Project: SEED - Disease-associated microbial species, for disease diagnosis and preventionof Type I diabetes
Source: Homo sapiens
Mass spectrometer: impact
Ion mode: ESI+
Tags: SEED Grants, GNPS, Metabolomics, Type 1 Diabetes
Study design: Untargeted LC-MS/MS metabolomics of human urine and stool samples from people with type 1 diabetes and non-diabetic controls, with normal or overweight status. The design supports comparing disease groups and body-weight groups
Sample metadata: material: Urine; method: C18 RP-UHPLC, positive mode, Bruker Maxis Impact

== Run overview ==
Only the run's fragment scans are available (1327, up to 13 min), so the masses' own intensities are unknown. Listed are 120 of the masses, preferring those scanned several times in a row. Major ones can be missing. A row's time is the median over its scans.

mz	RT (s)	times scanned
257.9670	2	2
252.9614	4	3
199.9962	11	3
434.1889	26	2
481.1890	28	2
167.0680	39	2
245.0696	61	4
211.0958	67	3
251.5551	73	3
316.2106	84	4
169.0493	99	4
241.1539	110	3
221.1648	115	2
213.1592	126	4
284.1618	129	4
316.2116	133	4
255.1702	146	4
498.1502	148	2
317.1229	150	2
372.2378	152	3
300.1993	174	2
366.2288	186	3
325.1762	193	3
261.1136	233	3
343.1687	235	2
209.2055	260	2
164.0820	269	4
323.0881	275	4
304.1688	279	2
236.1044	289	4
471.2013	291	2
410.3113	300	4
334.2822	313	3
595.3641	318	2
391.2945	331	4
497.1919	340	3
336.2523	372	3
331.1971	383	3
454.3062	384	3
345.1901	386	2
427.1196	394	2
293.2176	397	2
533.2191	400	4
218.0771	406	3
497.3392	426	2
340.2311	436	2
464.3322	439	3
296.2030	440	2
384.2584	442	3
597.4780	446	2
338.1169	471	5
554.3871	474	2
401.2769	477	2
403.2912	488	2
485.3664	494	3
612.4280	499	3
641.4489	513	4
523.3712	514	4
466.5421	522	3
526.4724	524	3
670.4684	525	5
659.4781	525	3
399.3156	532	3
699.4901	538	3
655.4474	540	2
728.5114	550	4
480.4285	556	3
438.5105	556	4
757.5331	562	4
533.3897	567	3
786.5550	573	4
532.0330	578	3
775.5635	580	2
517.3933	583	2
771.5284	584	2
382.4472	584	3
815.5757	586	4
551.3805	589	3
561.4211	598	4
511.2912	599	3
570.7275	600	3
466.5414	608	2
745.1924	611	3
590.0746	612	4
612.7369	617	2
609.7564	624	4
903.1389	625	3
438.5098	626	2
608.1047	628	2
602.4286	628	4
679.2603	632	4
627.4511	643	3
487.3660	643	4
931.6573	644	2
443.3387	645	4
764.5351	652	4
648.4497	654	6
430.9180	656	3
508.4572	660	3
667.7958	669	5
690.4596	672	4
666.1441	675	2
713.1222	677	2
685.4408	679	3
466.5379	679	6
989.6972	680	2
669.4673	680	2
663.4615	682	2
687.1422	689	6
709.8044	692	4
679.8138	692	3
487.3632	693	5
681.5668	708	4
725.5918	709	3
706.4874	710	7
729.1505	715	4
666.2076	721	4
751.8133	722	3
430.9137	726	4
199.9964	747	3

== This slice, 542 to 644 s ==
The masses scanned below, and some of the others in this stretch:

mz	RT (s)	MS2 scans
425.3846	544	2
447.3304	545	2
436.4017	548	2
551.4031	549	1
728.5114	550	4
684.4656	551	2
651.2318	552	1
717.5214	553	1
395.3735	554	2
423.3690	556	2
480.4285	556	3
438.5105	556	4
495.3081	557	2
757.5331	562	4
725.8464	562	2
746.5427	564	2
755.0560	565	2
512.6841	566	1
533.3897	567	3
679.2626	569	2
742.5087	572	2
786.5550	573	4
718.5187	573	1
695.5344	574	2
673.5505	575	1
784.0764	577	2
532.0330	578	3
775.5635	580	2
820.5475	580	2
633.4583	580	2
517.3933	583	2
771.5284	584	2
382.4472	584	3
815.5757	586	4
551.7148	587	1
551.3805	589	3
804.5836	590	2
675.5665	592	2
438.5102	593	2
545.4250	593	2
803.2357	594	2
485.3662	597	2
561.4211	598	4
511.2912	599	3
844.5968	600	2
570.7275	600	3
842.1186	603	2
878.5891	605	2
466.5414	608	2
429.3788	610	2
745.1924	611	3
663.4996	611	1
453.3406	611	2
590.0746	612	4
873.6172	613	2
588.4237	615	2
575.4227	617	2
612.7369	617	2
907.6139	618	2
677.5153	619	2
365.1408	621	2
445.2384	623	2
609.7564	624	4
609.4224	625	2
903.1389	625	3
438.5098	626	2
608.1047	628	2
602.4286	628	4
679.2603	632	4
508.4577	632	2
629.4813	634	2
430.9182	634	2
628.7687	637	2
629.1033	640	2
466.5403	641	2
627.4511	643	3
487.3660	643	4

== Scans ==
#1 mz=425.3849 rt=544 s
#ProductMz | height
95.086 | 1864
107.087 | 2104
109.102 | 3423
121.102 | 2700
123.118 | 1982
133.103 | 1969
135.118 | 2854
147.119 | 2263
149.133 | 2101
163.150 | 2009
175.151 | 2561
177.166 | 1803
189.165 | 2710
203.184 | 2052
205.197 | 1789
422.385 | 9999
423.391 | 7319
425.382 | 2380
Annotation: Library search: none. No confident formula. Fragments with one fitting formula: 149.133 C11H17+, 135.118 C10H15+, 121.102 C9H13+, 109.102 C8H13+, 107.087 C8H11+.

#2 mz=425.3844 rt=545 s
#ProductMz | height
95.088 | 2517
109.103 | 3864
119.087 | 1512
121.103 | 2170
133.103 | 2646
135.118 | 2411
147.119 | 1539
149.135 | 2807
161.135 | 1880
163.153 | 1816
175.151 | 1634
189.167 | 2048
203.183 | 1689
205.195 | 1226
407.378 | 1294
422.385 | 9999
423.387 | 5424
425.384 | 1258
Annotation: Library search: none. No confident formula. Fragments with one fitting formula: 135.118 C10H15+, 121.103 C9H13+, 109.103 C8H13+.

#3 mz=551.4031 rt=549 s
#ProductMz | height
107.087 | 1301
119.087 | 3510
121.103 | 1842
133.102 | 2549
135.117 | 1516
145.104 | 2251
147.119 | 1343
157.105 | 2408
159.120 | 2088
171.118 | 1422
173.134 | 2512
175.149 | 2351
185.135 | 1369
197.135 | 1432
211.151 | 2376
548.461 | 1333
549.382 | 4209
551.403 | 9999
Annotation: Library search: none. No confident formula. Fragments with one fitting formula: 107.087 C8H11+.

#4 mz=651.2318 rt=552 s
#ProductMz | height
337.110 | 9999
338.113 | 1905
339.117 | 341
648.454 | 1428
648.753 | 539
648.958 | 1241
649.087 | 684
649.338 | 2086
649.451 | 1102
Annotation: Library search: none. Tentative formulas, best first: C31H39O15+ 0.10.

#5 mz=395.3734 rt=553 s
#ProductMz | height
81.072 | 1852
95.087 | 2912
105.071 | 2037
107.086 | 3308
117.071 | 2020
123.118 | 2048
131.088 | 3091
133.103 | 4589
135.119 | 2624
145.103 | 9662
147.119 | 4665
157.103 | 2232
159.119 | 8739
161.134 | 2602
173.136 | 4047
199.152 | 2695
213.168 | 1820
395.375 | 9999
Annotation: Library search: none. No confident formula. Fragments with one fitting formula: 123.118 C9H15+, 107.086 C8H11+, 95.087 C7H11+, 81.072 C6H9+.

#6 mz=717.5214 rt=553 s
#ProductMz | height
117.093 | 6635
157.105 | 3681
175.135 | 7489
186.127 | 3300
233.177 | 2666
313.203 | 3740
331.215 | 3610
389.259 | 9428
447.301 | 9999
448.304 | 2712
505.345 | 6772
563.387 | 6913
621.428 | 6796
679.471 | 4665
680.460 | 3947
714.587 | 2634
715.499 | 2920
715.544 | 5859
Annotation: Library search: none. No confident formula. Fragments with one fitting formula: 117.093 C6H13O2+.

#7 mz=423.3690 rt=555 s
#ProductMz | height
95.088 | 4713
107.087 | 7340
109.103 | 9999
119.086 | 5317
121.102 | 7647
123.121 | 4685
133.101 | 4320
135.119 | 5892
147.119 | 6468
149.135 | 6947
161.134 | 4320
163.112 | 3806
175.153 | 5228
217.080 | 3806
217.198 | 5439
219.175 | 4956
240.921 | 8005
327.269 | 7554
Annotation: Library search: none. No confident formula. Fragments with one fitting formula: 135.119 C10H15+, 109.103 C8H13+, 107.087 C8H11+.

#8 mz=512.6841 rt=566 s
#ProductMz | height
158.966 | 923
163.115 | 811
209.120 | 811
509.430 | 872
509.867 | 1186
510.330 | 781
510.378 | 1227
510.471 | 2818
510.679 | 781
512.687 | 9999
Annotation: Reads as inorganic or metal-containing ion. A better scan would help confirm this.

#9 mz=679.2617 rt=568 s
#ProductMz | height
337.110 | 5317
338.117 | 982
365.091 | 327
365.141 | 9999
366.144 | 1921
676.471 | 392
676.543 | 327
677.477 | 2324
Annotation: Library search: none. Tentative formulas, best first: C33H43O15+ 0.42.

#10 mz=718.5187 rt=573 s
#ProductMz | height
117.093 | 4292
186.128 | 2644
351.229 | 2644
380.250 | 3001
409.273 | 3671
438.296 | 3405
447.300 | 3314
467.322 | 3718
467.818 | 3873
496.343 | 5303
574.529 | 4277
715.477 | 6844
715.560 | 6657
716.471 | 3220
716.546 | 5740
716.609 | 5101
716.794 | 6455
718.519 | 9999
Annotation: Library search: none. No confident formula. Fragments with one fitting formula: 117.093 C6H13O2+.

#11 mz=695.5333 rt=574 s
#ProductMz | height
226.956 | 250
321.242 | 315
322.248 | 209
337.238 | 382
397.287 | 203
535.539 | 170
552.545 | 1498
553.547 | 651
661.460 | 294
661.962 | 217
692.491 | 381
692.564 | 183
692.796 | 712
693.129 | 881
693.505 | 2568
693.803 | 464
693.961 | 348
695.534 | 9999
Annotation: Reads as inorganic or metal-containing ion. A better scan would help confirm this.

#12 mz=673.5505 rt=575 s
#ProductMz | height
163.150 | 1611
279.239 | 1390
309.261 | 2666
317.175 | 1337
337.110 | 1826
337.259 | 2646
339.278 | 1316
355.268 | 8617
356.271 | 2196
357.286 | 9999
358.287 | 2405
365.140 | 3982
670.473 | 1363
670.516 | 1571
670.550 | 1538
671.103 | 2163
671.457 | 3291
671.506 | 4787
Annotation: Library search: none. No confident formula. Fragments with one fitting formula: 163.150 C12H19+.

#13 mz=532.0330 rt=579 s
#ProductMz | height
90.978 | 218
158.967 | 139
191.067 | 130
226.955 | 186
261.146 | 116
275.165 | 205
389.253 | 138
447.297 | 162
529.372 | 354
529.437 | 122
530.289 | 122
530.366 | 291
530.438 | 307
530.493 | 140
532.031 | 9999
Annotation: Reads as inorganic or metal-containing ion. A better scan would help confirm this.

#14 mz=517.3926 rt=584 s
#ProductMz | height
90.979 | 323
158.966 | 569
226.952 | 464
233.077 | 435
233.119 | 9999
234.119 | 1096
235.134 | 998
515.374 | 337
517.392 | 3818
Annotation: Best ion formula, uncertain: C30H54NaO5+. A better scan would help confirm this.

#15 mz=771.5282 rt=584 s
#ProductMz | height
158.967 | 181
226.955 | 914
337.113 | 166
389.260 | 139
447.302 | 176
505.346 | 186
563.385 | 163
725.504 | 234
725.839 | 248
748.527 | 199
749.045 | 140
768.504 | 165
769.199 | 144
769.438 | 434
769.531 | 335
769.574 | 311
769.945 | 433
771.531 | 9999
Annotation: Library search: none. No confident formula.

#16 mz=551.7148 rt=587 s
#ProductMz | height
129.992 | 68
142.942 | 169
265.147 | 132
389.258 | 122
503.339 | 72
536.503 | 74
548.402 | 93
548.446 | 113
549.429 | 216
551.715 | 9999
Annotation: Reads as inorganic or metal-containing ion. A better scan would help confirm this.

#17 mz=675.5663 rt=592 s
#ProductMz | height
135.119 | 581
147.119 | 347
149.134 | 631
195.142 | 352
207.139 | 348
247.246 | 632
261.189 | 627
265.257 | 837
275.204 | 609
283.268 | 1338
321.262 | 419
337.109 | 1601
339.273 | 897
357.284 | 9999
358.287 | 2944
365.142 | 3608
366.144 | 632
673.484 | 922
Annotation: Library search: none. No confident formula. Fragments with one fitting formula: 149.134 C11H17+, 135.119 C10H15+.

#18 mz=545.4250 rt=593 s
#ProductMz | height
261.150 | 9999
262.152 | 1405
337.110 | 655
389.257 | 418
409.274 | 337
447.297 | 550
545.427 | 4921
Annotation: Ion C32H58NaO5+, likely [M+Na]+ of C32H58O5; structure open. A better scan would help confirm this.

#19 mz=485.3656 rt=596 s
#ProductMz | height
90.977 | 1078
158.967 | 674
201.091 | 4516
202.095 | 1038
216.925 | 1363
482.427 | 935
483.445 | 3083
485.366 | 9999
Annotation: Best ion formula, uncertain: C31H49O4+. A better scan would help confirm this.

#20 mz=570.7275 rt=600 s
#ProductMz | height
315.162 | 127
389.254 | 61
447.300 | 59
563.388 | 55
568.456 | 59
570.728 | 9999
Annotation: Reads as inorganic or metal-containing ion. A better scan would help confirm this.

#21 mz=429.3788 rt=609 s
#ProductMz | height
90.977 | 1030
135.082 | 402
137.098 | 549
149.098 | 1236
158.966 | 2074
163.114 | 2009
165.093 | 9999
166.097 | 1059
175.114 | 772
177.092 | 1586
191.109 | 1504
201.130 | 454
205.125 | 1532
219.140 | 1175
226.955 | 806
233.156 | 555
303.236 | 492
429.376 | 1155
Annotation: Fragments: 165.093 C10H13O2+, 163.114 C11H15O+. The ion is C29H49O2+. Class: Prenol lipids.
Ranked candidates:
  12% Cc1c(C)c2c(c(C)c1O)C=CC(C)(CCCC(C)CCCC(C)CCCC(C)C)O2 as [M+H]+
  9% Tocopherylquinone, CC1=C(C)C(=O)C(CCC(C)(O)CCCC(C)CCCC(C)CCCC(C)C)=C(C)C1=O as [M+H-H2O]+
  4% Cc1c(C)c2c(c(C)c1O)CCC(C)(CCCC(C)CCCC(C)CCCC(C)(C)O)O2 as [M+H-H2O]+
  3% 13-hydroxy-alpha-tocopherol, Cc1c(C)c2c(c(C)c1O)CCC(C)(CCCC(C)CCCC(C)CCCC(C)CO)O2 as [M+H-H2O]+
  72% other

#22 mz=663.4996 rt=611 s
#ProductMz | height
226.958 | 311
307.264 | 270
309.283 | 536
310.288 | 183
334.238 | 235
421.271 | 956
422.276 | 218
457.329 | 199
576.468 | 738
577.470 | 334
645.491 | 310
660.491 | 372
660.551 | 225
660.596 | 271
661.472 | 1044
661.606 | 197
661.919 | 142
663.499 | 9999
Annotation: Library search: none. Tentative formulas, best first: C38H67N2O7+ 0.08. Neutral losses: H2O to 645.491.

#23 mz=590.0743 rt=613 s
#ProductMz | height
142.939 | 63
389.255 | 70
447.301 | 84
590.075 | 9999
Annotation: Reads as inorganic or metal-containing ion. A better scan would help confirm this.

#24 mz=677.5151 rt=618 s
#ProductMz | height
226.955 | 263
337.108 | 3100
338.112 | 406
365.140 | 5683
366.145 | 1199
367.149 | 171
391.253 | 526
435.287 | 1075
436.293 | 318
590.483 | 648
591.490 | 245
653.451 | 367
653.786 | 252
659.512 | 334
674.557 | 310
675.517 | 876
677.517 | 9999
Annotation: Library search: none. Tentative formulas, best first: C44H69O5+ 0.10.

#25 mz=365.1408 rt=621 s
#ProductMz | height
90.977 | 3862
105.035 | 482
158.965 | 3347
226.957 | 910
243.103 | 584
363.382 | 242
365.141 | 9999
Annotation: Best ion formula, uncertain: C20H22NaO5+. A better scan would help confirm this.

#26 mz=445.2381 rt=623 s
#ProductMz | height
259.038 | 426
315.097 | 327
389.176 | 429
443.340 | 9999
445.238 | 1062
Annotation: Best ion formula, uncertain: C20H39NaO7P+. A better scan would help confirm this. Much of the strong signal is not assigned to this ion.

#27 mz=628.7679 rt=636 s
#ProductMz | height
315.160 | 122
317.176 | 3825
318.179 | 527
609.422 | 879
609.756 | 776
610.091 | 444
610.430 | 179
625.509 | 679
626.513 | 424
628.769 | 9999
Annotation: Reads as inorganic or metal-containing ion. A better scan would help confirm this.

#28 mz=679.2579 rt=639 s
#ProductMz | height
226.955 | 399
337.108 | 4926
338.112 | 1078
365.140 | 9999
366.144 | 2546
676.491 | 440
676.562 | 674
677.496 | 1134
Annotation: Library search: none. Tentative formulas, best first: C33H43O15+ 0.27; C40H39O10+ 0.10.

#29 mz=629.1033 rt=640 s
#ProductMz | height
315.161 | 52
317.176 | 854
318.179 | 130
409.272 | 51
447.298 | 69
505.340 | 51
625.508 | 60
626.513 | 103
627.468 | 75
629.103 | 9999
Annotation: Reads as inorganic or metal-containing ion. A better scan would help confirm this.

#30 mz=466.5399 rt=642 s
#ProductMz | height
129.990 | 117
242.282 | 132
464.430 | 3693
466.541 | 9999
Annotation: Reads as inorganic or metal-containing ion. A better scan would help confirm this.

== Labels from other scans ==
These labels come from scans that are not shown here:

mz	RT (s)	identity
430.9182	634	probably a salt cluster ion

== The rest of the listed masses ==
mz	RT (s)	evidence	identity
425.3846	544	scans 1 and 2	unknown
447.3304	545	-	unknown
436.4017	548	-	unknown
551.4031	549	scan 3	unknown
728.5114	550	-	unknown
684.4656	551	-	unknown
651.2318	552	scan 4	unknown
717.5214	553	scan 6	unknown
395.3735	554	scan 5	unknown
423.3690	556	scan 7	unknown
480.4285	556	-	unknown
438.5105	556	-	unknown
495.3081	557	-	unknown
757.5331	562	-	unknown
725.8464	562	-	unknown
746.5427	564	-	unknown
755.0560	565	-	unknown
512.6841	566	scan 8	probably an inorganic or metal-containing ion
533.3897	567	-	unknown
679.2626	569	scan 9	unknown
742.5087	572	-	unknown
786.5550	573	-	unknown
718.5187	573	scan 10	unknown
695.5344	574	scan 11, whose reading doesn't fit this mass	unknown
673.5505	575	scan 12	unknown
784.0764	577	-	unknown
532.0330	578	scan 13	probably an inorganic or metal-containing ion
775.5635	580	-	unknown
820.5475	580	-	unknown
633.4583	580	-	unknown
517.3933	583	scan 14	tentatively C30H54NaO5+
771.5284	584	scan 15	unknown
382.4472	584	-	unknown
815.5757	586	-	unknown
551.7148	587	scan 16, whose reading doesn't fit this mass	unknown
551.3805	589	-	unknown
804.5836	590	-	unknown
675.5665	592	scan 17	unknown
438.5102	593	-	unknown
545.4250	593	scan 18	probably C32H58O5 [M+Na]+
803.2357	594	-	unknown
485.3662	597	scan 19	tentatively C31H49O4+
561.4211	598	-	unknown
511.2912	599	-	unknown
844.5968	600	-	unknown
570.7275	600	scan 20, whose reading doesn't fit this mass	unknown
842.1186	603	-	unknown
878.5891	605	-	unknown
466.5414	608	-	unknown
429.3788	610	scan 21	C29H49O2+
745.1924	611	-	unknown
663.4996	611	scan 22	unknown
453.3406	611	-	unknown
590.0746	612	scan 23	probably an inorganic or metal-containing ion
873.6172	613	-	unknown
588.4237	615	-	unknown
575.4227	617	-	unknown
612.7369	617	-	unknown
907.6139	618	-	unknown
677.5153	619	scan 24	unknown
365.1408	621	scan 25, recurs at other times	tentatively C20H22NaO5+ (perhaps background, or a peak's tail)
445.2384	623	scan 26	tentatively C20H39NaO7P+ (the spectrum may be mixed)
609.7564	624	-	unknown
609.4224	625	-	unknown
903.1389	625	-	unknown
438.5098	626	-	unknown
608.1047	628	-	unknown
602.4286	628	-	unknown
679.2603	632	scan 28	unknown
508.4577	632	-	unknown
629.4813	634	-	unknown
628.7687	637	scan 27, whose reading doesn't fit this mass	unknown
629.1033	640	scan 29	probably an inorganic or metal-containing ion
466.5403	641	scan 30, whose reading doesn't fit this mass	unknown
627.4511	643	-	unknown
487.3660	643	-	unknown